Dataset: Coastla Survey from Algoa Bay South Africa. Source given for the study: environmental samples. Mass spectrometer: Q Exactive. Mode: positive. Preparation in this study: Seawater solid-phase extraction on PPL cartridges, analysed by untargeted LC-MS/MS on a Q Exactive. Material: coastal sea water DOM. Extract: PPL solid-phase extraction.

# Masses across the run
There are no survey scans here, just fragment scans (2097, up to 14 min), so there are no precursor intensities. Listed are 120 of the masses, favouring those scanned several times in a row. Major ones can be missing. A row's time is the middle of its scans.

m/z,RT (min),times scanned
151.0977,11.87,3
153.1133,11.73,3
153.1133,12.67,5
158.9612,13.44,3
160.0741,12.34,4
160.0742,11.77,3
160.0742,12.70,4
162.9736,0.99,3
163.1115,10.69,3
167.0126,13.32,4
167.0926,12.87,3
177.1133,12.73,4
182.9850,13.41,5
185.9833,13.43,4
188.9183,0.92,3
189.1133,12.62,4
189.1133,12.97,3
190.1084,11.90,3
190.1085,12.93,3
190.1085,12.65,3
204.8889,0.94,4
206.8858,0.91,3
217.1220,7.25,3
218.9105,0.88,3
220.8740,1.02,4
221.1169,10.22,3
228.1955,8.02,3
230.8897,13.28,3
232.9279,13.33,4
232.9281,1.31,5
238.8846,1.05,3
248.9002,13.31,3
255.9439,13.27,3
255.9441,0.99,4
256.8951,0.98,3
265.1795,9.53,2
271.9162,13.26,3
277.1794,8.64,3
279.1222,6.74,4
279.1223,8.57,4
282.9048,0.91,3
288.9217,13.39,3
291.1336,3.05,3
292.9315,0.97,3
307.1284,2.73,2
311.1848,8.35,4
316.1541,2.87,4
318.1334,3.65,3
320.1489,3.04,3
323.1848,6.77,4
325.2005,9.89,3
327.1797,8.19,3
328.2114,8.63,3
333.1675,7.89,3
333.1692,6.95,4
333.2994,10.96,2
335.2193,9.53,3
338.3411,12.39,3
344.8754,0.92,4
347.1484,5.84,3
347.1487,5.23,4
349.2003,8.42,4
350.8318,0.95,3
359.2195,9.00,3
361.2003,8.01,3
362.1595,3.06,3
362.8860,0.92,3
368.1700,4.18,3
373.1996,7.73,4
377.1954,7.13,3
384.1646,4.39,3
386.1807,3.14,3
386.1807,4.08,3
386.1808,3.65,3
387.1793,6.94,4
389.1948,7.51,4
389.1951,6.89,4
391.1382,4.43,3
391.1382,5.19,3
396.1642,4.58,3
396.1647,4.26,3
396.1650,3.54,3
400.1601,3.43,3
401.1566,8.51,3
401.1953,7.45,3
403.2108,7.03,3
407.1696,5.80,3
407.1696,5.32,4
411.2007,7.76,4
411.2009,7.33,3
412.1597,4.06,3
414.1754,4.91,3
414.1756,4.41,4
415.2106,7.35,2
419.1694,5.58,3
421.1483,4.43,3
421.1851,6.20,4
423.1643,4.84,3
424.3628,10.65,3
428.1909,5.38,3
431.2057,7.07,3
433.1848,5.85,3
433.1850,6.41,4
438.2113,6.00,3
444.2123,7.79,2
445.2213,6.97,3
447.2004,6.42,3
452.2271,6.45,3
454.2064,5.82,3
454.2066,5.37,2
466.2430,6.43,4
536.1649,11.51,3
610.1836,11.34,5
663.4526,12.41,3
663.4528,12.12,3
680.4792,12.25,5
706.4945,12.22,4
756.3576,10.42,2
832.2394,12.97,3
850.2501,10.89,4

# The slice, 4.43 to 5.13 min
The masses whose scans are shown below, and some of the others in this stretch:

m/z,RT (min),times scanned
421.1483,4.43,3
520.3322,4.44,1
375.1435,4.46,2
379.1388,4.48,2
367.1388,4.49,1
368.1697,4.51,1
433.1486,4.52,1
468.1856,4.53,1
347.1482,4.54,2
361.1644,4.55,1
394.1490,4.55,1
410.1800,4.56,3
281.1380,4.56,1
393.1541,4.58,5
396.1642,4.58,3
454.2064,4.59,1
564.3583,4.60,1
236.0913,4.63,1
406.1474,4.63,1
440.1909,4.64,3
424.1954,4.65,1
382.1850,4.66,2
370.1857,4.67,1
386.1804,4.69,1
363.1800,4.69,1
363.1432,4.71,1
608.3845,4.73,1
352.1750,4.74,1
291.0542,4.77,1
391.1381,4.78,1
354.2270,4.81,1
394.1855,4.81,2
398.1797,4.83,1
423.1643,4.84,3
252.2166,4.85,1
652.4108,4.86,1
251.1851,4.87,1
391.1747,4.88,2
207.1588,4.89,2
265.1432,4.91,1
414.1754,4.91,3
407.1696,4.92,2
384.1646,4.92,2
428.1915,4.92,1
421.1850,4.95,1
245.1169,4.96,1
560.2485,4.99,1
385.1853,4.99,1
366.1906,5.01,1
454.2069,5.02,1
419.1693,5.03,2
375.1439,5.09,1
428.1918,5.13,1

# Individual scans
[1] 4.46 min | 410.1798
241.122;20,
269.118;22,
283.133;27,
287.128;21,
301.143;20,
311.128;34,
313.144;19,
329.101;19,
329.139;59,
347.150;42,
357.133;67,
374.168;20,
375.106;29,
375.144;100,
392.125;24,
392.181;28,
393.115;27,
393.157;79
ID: C20H28NO8+; most likely C20H24O8 as [M+NH4]+. No structure assigned.
Peak assignments:
  269.118 C17H17O3+
  283.133 C18H19O3+
  287.128 C17H19O4+
  301.143 C18H21O4+
  311.128 C19H19O4+
  313.144 C19H21O4+
  329.101 C18H17O6+
  329.139 C19H21O5+
  347.150 C19H23O6+
  357.133 C20H21O6+
  375.144 C20H23O7+

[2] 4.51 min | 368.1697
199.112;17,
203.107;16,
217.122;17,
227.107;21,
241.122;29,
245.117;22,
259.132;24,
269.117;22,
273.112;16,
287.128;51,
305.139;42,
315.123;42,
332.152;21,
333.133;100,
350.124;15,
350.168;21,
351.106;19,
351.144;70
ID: C18H26NO7+; most likely C18H22O7 as [M+NH4]+. No structure assigned.
Peak assignments:
  199.112 C14H15O+
  203.107 C13H15O2+
  217.122 C14H17O2+
  227.107 C15H15O2+
  241.122 C16H17O2+
  245.117 C15H17O3+
  269.117 C17H17O3+
  273.112 C16H17O4+
  287.128 C17H19O4+
  305.139 C17H21O5+
  315.123 C18H19O5+
  333.133 C18H21O6+
  351.144 C18H23O7+

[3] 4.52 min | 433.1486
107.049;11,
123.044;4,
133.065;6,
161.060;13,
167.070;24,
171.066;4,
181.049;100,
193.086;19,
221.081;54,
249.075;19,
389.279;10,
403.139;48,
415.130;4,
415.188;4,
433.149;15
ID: The ion is C22H25O9+.
Peak assignments:
  107.049 C7H7O+
  123.044 C7H7O2+
  133.065 C9H9O+
  161.060 C10H9O2+
  167.070 C9H11O3+
  171.066 C8H11O4+
  181.049 C9H9O4+
  193.086 C11H13O3+
  221.081 C12H13O4+
  249.075 C13H13O5+
  403.139 C21H23O8+
  433.149 C22H25O9+ (precursor)

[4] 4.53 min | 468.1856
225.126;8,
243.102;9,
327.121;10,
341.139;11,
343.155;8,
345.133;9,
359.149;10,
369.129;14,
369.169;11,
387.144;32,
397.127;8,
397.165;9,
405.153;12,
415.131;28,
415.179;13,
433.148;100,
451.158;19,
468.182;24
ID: The ion is C22H30NO10+. A better scan would help confirm this.

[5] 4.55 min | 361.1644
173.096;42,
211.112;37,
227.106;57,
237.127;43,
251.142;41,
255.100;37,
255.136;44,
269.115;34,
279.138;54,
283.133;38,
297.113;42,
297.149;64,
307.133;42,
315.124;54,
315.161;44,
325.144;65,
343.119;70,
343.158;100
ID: Losses from the precursor: 2 H2O to 325.144, C2H6O to 315.124, 3 H2O to 307.133, CH2O2 + H2O to 297.149.

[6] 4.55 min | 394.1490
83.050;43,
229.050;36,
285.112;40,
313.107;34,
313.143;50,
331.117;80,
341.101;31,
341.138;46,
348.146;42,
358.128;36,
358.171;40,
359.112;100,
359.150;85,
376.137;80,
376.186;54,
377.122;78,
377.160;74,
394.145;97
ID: Losses from the precursor: H2O + NH3 to 359.112, 2 H2O to 358.128.

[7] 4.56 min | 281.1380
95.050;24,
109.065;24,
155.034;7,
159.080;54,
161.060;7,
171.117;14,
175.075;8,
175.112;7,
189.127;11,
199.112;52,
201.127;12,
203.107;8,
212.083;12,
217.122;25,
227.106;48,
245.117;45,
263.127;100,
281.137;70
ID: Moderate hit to Artemisitene, C1CC2C(C)CCC3C(=C)C(=O)OC4OC1(C)OOC432; C15H20O5 as [M+H]+. The formula is firmer than the structure. (Prenol lipids).
Peak assignments:
  159.080 C11H11O+
  171.117 C13H15+
  175.075 C11H11O2+
  175.112 C12H15O+
  189.127 C13H17O+
  199.112 C14H15O+
  203.107 C13H15O2+
  217.122 C14H17O2+
  227.106 C15H15O2+
  245.117 C15H17O3+
  263.127 C15H19O4+
  281.137 C15H21O5+ (precursor)

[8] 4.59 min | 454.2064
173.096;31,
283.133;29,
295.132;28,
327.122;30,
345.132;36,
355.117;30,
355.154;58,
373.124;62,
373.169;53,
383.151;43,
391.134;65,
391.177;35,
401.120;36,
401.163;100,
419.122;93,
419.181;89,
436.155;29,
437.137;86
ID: Unknown.

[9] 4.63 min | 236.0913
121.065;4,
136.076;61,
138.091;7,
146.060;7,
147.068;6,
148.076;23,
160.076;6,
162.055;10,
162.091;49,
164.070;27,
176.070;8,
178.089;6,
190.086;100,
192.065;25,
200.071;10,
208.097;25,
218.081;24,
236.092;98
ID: The ion is C12H14NO4+.
Peak assignments:
  121.065 C8H9O+
  136.076 C8H10NO+
  138.091 C8H12NO+
  146.060 C9H8NO+
  148.076 C9H10NO+
  160.076 C10H10NO+
  162.055 C9H8NO2+
  162.091 C10H12NO+
  164.070 C9H10NO2+
  176.070 C10H10NO2+
  190.086 C11H12NO2+
  192.065 C10H10NO3+
  200.071 C12H10NO2+
  208.097 C11H14NO3+
  218.081 C12H12NO3+
  236.092 C12H14NO4+ (precursor)

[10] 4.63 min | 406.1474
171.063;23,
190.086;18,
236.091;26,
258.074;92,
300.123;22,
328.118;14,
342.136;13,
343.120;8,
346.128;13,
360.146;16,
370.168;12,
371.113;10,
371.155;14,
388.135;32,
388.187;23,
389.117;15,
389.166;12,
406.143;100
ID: Losses from the precursor: C2H4O2 to 346.128.

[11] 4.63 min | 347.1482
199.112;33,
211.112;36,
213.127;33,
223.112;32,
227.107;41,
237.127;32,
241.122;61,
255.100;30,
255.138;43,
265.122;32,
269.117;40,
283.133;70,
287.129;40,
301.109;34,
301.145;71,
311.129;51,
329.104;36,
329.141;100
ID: Losses from the precursor: 2 H2O to 311.129, C2H4O2 to 287.129, CH2O2 + H2O to 283.133.

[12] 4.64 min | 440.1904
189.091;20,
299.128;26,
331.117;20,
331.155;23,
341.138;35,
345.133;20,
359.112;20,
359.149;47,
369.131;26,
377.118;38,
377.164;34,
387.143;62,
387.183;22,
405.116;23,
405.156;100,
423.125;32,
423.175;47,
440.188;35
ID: C21H30NO9+; most likely C21H26O9 as [M+NH4]+. No structure assigned.
Peak assignments:
  189.091 C12H13O2+
  299.128 C18H19O4+
  331.155 C19H23O5+
  341.138 C20H21O5+
  345.133 C19H21O6+
  359.149 C20H23O6+
  405.156 C21H25O8+
  440.188 C21H30NO9+ (precursor)

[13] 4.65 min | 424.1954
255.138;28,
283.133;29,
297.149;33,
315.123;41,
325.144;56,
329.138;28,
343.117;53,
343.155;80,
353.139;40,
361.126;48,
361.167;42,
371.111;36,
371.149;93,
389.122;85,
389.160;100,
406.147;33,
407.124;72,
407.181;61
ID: C21H30NO8+; most likely C21H26O8 as [M+NH4]+. No structure assigned.
Peak assignments:
  255.138 C17H19O2+
  283.133 C18H19O3+
  297.149 C19H21O3+
  315.123 C18H19O5+
  325.144 C20H21O4+
  329.138 C19H21O5+
  343.155 C20H23O5+
  353.139 C21H21O5+
  371.149 C21H23O6+
  389.160 C21H25O7+

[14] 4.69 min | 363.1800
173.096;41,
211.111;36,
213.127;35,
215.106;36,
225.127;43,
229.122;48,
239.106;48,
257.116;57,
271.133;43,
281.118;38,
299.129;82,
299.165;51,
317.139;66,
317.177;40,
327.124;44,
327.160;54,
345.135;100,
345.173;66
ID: Losses from the precursor: 2 H2O to 327.160, C2H6O to 317.139, CH2O2 + H2O to 299.165.

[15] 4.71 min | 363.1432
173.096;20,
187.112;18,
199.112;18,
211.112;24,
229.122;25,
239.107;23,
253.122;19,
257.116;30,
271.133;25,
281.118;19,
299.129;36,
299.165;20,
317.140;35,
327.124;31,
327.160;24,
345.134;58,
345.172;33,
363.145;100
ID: The ion is C19H23O7+.
Peak assignments:
  173.096 C12H13O+
  187.112 C13H15O+
  199.112 C14H15O+
  211.112 C15H15O+
  239.107 C16H15O2+
  253.122 C17H17O2+
  271.133 C17H19O3+
  281.118 C18H17O3+
  299.129 C18H19O4+
  317.140 C18H21O5+
  327.124 C19H19O5+
  345.134 C19H21O6+
  363.145 C19H23O7+ (precursor)

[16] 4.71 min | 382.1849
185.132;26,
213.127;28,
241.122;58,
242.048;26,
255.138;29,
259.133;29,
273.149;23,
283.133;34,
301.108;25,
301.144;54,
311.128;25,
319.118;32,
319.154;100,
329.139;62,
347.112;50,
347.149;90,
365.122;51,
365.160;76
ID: Losses from the precursor: NH3 to 365.160, H2O + NH3 to 347.149. Tentative formulas, best first: C19H28NO7+, score 0.86. Top candidate: [M+NH4]+ of C19H24O7. Assuming C19H28NO7+: assigned ions: 365.160 C19H25O7+, 347.149 C19H23O6+, 329.139 C19H21O5+, 319.154 C18H23O5+, 319.118 C17H19O6+, 311.128 C19H19O4+, 301.144 C18H21O4+, 301.108 C17H17O5+, 283.133 C18H19O3+, 273.149 C17H21O3+, 259.133 C16H19O3+, 255.138 C17H19O2+, 241.122 C16H17O2+, 213.127 C15H17O+, 185.132 C14H17+.

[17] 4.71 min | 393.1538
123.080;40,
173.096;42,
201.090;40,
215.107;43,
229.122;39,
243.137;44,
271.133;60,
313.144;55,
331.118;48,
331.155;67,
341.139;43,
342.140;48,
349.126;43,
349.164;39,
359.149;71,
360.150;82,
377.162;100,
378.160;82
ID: Best ion formula, uncertain: C20H25O8+.
Peak assignments:
  123.080 C8H11O+
  173.096 C12H13O+
  201.090 C13H13O2+
  215.107 C14H15O2+
  229.122 C15H17O2+
  271.133 C17H19O3+
  313.144 C19H21O4+
  331.118 C18H19O6+
  331.155 C19H23O5+

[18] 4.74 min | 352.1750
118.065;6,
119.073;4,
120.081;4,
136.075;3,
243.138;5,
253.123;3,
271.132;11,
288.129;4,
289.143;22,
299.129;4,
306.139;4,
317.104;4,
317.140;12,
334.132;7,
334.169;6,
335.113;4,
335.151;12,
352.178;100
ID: The ion is C18H26NO6+.
Peak assignments:
  243.138 C16H19O2+
  253.123 C17H17O2+
  271.132 C17H19O3+
  289.143 C17H21O4+
  299.129 C18H19O4+
  352.178 C18H26NO6+ (precursor)

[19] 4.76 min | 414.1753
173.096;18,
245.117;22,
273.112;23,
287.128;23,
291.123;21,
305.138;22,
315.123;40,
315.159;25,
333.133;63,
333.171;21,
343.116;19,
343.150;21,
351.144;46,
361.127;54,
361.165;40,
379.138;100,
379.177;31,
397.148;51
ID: C19H28NO9+; most likely C19H24O9 as [M+NH4]+. No structure assigned.
Peak assignments:
  173.096 C12H13O+
  273.112 C16H17O4+
  287.128 C17H19O4+
  291.123 C16H19O5+
  305.138 C17H21O5+
  315.123 C18H19O5+
  333.133 C18H21O6+
  351.144 C18H23O7+

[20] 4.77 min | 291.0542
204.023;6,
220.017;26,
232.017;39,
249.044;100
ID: Best ion formula, uncertain: C12H11N4O3S+.
Peak assignments:
  204.023 C9H6N3OS+
  220.017 C9H6N3O2S+
  232.017 C10H6N3O2S+
  249.044 C10H9N4O2S+

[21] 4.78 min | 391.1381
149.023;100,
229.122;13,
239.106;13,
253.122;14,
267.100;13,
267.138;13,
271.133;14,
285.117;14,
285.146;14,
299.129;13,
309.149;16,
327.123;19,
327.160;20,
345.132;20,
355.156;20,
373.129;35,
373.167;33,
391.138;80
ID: Best ion formula, uncertain: C20H23O8+. Another ion of the same compound would help confirm this.
Peak assignments:
  149.023 C8H5O3+
  239.106 C16H15O2+
  253.122 C17H17O2+
  267.138 C18H19O2+
  271.133 C17H19O3+
  299.129 C18H19O4+
  327.123 C19H19O5+
  373.129 C20H21O7+
  391.138 C20H23O8+ (precursor)

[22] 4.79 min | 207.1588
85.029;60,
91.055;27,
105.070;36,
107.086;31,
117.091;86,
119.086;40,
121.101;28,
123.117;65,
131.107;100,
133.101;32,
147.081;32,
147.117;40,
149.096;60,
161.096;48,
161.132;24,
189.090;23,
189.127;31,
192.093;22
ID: C10H23O4+; most likely C10H22O4 as [M+H]+. No structure assigned. Class: Organooxygen compounds.
Peak assignments:
  85.029 C4H5O2+
  91.055 C7H7+
  105.070 C8H9+
  107.086 C8H11+
  117.091 C6H13O2+
  119.086 C9H11+
  121.101 C9H13+
  123.117 C9H15+
  131.107 C7H15O2+

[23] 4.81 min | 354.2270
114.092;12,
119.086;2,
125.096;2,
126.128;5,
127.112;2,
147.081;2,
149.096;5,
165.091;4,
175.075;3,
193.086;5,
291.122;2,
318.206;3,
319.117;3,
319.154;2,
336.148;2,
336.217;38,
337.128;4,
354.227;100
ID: C19H32NO5+; most likely C19H31NO5 as [M+H]+. No structure assigned.
Peak assignments:
  114.092 C6H12NO+
  119.086 C9H11+
  125.096 C8H13O+
  126.128 C8H16N+
  127.112 C8H15O+
  147.081 C10H11O+
  149.096 C10H13O+
  165.091 C10H13O2+
  175.075 C11H11O2+
  193.086 C11H13O3+
  336.217 C19H30NO4+
  354.227 C19H32NO5+ (precursor)

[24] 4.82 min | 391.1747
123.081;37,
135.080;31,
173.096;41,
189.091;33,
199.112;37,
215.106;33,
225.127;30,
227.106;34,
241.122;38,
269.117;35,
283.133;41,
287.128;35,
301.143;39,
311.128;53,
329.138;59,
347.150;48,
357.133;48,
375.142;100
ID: The ion is C21H27O7+.
Peak assignments:
  123.081 C8H11O+
  173.096 C12H13O+
  189.091 C12H13O2+
  199.112 C14H15O+
  215.106 C14H15O2+
  225.127 C16H17O+
  227.106 C15H15O2+
  241.122 C16H17O2+
  269.117 C17H17O3+
  283.133 C18H19O3+
  287.128 C17H19O4+
  301.143 C18H21O4+
  311.128 C19H19O4+
  329.138 C19H21O5+
  347.150 C19H23O6+
  357.133 C20H21O6+

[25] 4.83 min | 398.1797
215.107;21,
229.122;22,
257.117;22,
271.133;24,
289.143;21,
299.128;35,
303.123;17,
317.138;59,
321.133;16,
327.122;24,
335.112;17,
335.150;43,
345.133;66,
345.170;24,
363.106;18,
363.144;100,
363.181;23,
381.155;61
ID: C19H28NO8+; most likely C19H24O8 as [M+NH4]+. No structure assigned.
Peak assignments:
  215.107 C14H15O2+
  229.122 C15H17O2+
  257.117 C16H17O3+
  271.133 C17H19O3+
  289.143 C17H21O4+
  299.128 C18H19O4+
  303.123 C17H19O5+
  317.138 C18H21O5+
  321.133 C17H21O6+
  327.122 C19H19O5+
  335.150 C18H23O6+
  345.133 C19H21O6+
  363.144 C19H23O7+
  381.155 C19H25O8+

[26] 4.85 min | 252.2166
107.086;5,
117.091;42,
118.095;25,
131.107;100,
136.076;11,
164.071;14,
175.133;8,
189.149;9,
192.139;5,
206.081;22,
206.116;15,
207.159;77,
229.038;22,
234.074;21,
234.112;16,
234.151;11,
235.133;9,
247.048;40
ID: Best ion formula, uncertain: C12H30NO4+.
Peak assignments:
  107.086 C8H11+
  117.091 C6H13O2+
  131.107 C7H15O2+
  175.133 C9H19O3+
  189.149 C10H21O3+
  207.159 C10H23O4+

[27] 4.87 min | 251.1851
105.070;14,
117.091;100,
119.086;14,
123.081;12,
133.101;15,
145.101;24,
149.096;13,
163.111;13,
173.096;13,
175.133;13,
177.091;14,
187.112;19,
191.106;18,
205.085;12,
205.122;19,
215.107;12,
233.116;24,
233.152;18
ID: Fragments with one fitting formula: 117.091 C6H13O2+, 105.070 C8H9+. Tentative formulas, best first: C12H27O5+, score 0.20.

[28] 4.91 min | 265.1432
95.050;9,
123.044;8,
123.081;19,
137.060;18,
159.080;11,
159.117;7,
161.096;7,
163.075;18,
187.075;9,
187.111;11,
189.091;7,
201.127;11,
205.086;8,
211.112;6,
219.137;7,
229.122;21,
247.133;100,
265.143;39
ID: The ion is C15H21O4+. Class: Prenol lipids.
Peak assignments:
  95.050 C6H7O+
  123.044 C7H7O2+
  123.081 C8H11O+
  137.060 C8H9O2+
  159.080 C11H11O+
  159.117 C12H15+
  163.075 C10H11O2+
  187.075 C12H11O2+
  187.111 C13H15O+
  189.091 C12H13O2+
  201.127 C14H17O+
  205.086 C12H13O3+
  211.112 C15H15O+
  229.122 C15H17O2+
  247.133 C15H19O3+
  265.143 C15H21O4+ (precursor)

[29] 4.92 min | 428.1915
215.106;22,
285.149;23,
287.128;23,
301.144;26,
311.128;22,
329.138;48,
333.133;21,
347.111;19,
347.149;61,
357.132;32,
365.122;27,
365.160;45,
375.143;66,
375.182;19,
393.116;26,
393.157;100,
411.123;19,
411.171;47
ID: C20H30NO9+; most likely C20H26O9 as [M+NH4]+. No structure assigned.
Peak assignments:
  215.106 C14H15O2+
  285.149 C18H21O3+
  287.128 C17H19O4+
  301.144 C18H21O4+
  311.128 C19H19O4+
  329.138 C19H21O5+
  333.133 C18H21O6+
  347.149 C19H23O6+
  365.160 C19H25O7+
  375.143 C20H23O7+

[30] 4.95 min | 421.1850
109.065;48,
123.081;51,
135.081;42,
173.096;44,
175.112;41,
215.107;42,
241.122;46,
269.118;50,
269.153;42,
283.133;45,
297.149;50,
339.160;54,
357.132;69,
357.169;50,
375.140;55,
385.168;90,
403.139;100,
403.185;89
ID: C22H29O8+; most likely C22H28O8 as [M+H]+. No structure assigned.
Peak assignments:
  109.065 C7H9O+
  123.081 C8H11O+
  173.096 C12H13O+
  175.112 C12H15O+
  215.107 C14H15O2+
  241.122 C16H17O2+
  269.118 C17H17O3+
  283.133 C18H19O3+
  297.149 C19H21O3+
  339.160 C21H23O4+
  357.169 C21H25O5+

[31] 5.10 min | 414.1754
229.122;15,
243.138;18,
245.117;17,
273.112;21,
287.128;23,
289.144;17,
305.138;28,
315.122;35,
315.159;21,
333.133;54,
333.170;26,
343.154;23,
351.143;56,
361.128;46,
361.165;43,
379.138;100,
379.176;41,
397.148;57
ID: C19H28NO9+; most likely C19H24O9 as [M+NH4]+. No structure assigned.
Peak assignments:
  229.122 C15H17O2+
  243.138 C16H19O2+
  245.117 C15H17O3+
  273.112 C16H17O4+
  287.128 C17H19O4+
  289.144 C17H21O4+
  305.138 C17H21O5+
  315.122 C18H19O5+
  333.133 C18H21O6+
  351.143 C18H23O7+
  361.128 C19H21O7+

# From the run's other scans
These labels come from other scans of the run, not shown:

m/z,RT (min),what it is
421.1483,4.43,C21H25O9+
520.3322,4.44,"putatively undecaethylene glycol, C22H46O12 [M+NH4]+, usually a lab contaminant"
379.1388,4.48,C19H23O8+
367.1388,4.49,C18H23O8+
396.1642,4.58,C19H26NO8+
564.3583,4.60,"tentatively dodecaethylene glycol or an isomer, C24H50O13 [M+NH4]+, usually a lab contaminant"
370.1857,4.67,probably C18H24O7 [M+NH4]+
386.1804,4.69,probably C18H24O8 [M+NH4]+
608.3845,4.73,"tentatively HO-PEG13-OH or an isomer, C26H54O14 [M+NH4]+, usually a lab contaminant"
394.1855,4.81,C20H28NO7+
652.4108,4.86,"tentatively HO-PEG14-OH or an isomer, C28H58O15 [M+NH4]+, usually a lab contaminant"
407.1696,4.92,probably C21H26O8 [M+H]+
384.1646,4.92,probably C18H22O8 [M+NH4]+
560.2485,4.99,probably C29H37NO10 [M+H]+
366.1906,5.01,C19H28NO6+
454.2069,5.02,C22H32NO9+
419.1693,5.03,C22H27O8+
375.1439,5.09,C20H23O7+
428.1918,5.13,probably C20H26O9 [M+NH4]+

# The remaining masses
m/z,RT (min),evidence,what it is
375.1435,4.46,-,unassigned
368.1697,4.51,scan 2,probably C18H22O7 [M+NH4]+
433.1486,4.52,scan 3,C22H25O9+
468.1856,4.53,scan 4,probably C22H30NO10+
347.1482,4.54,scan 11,unassigned
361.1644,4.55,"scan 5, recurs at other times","unassigned (perhaps background, or a peak's tail)"
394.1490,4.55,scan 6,unassigned
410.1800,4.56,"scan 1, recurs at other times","probably C20H24O8 [M+NH4]+ (perhaps background, or a peak's tail)"
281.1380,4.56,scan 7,"tentatively Artemisitene or an isomer, C15H20O5 [M+H]+"
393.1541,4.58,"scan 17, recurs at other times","tentatively C20H25O8+ (perhaps background, or a peak's tail)"
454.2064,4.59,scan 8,unassigned
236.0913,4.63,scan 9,C12H14NO4+
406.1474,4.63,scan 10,unassigned
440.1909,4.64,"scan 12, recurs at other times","probably C21H26O9 [M+NH4]+ (perhaps background, or a peak's tail)"
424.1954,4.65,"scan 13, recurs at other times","probably C21H26O8 [M+NH4]+ (perhaps background, or a peak's tail)"
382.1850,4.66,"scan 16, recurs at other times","unassigned (perhaps background, or a peak's tail)"
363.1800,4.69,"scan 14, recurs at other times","unassigned (perhaps background, or a peak's tail)"
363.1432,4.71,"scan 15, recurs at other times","C19H23O7+ (perhaps background, or a peak's tail)"
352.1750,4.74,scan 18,C18H26NO6+
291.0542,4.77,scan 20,tentatively C12H11N4O3S+
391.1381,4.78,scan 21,tentatively C20H23O8+
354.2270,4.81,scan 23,probably C19H31NO5 [M+H]+
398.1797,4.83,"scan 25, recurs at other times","probably C19H24O8 [M+NH4]+ (perhaps background, or a peak's tail)"
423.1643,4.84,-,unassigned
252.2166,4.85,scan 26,tentatively C12H30NO4+
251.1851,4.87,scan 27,unassigned
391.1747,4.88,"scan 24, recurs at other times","C21H27O7+ (perhaps background, or a peak's tail)"
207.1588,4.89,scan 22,probably C10H22O4 [M+H]+
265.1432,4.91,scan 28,C15H21O4+
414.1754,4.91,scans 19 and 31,probably C19H24O9 [M+NH4]+
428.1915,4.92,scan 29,probably C20H26O9 [M+NH4]+
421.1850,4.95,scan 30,probably C22H28O8 [M+H]+
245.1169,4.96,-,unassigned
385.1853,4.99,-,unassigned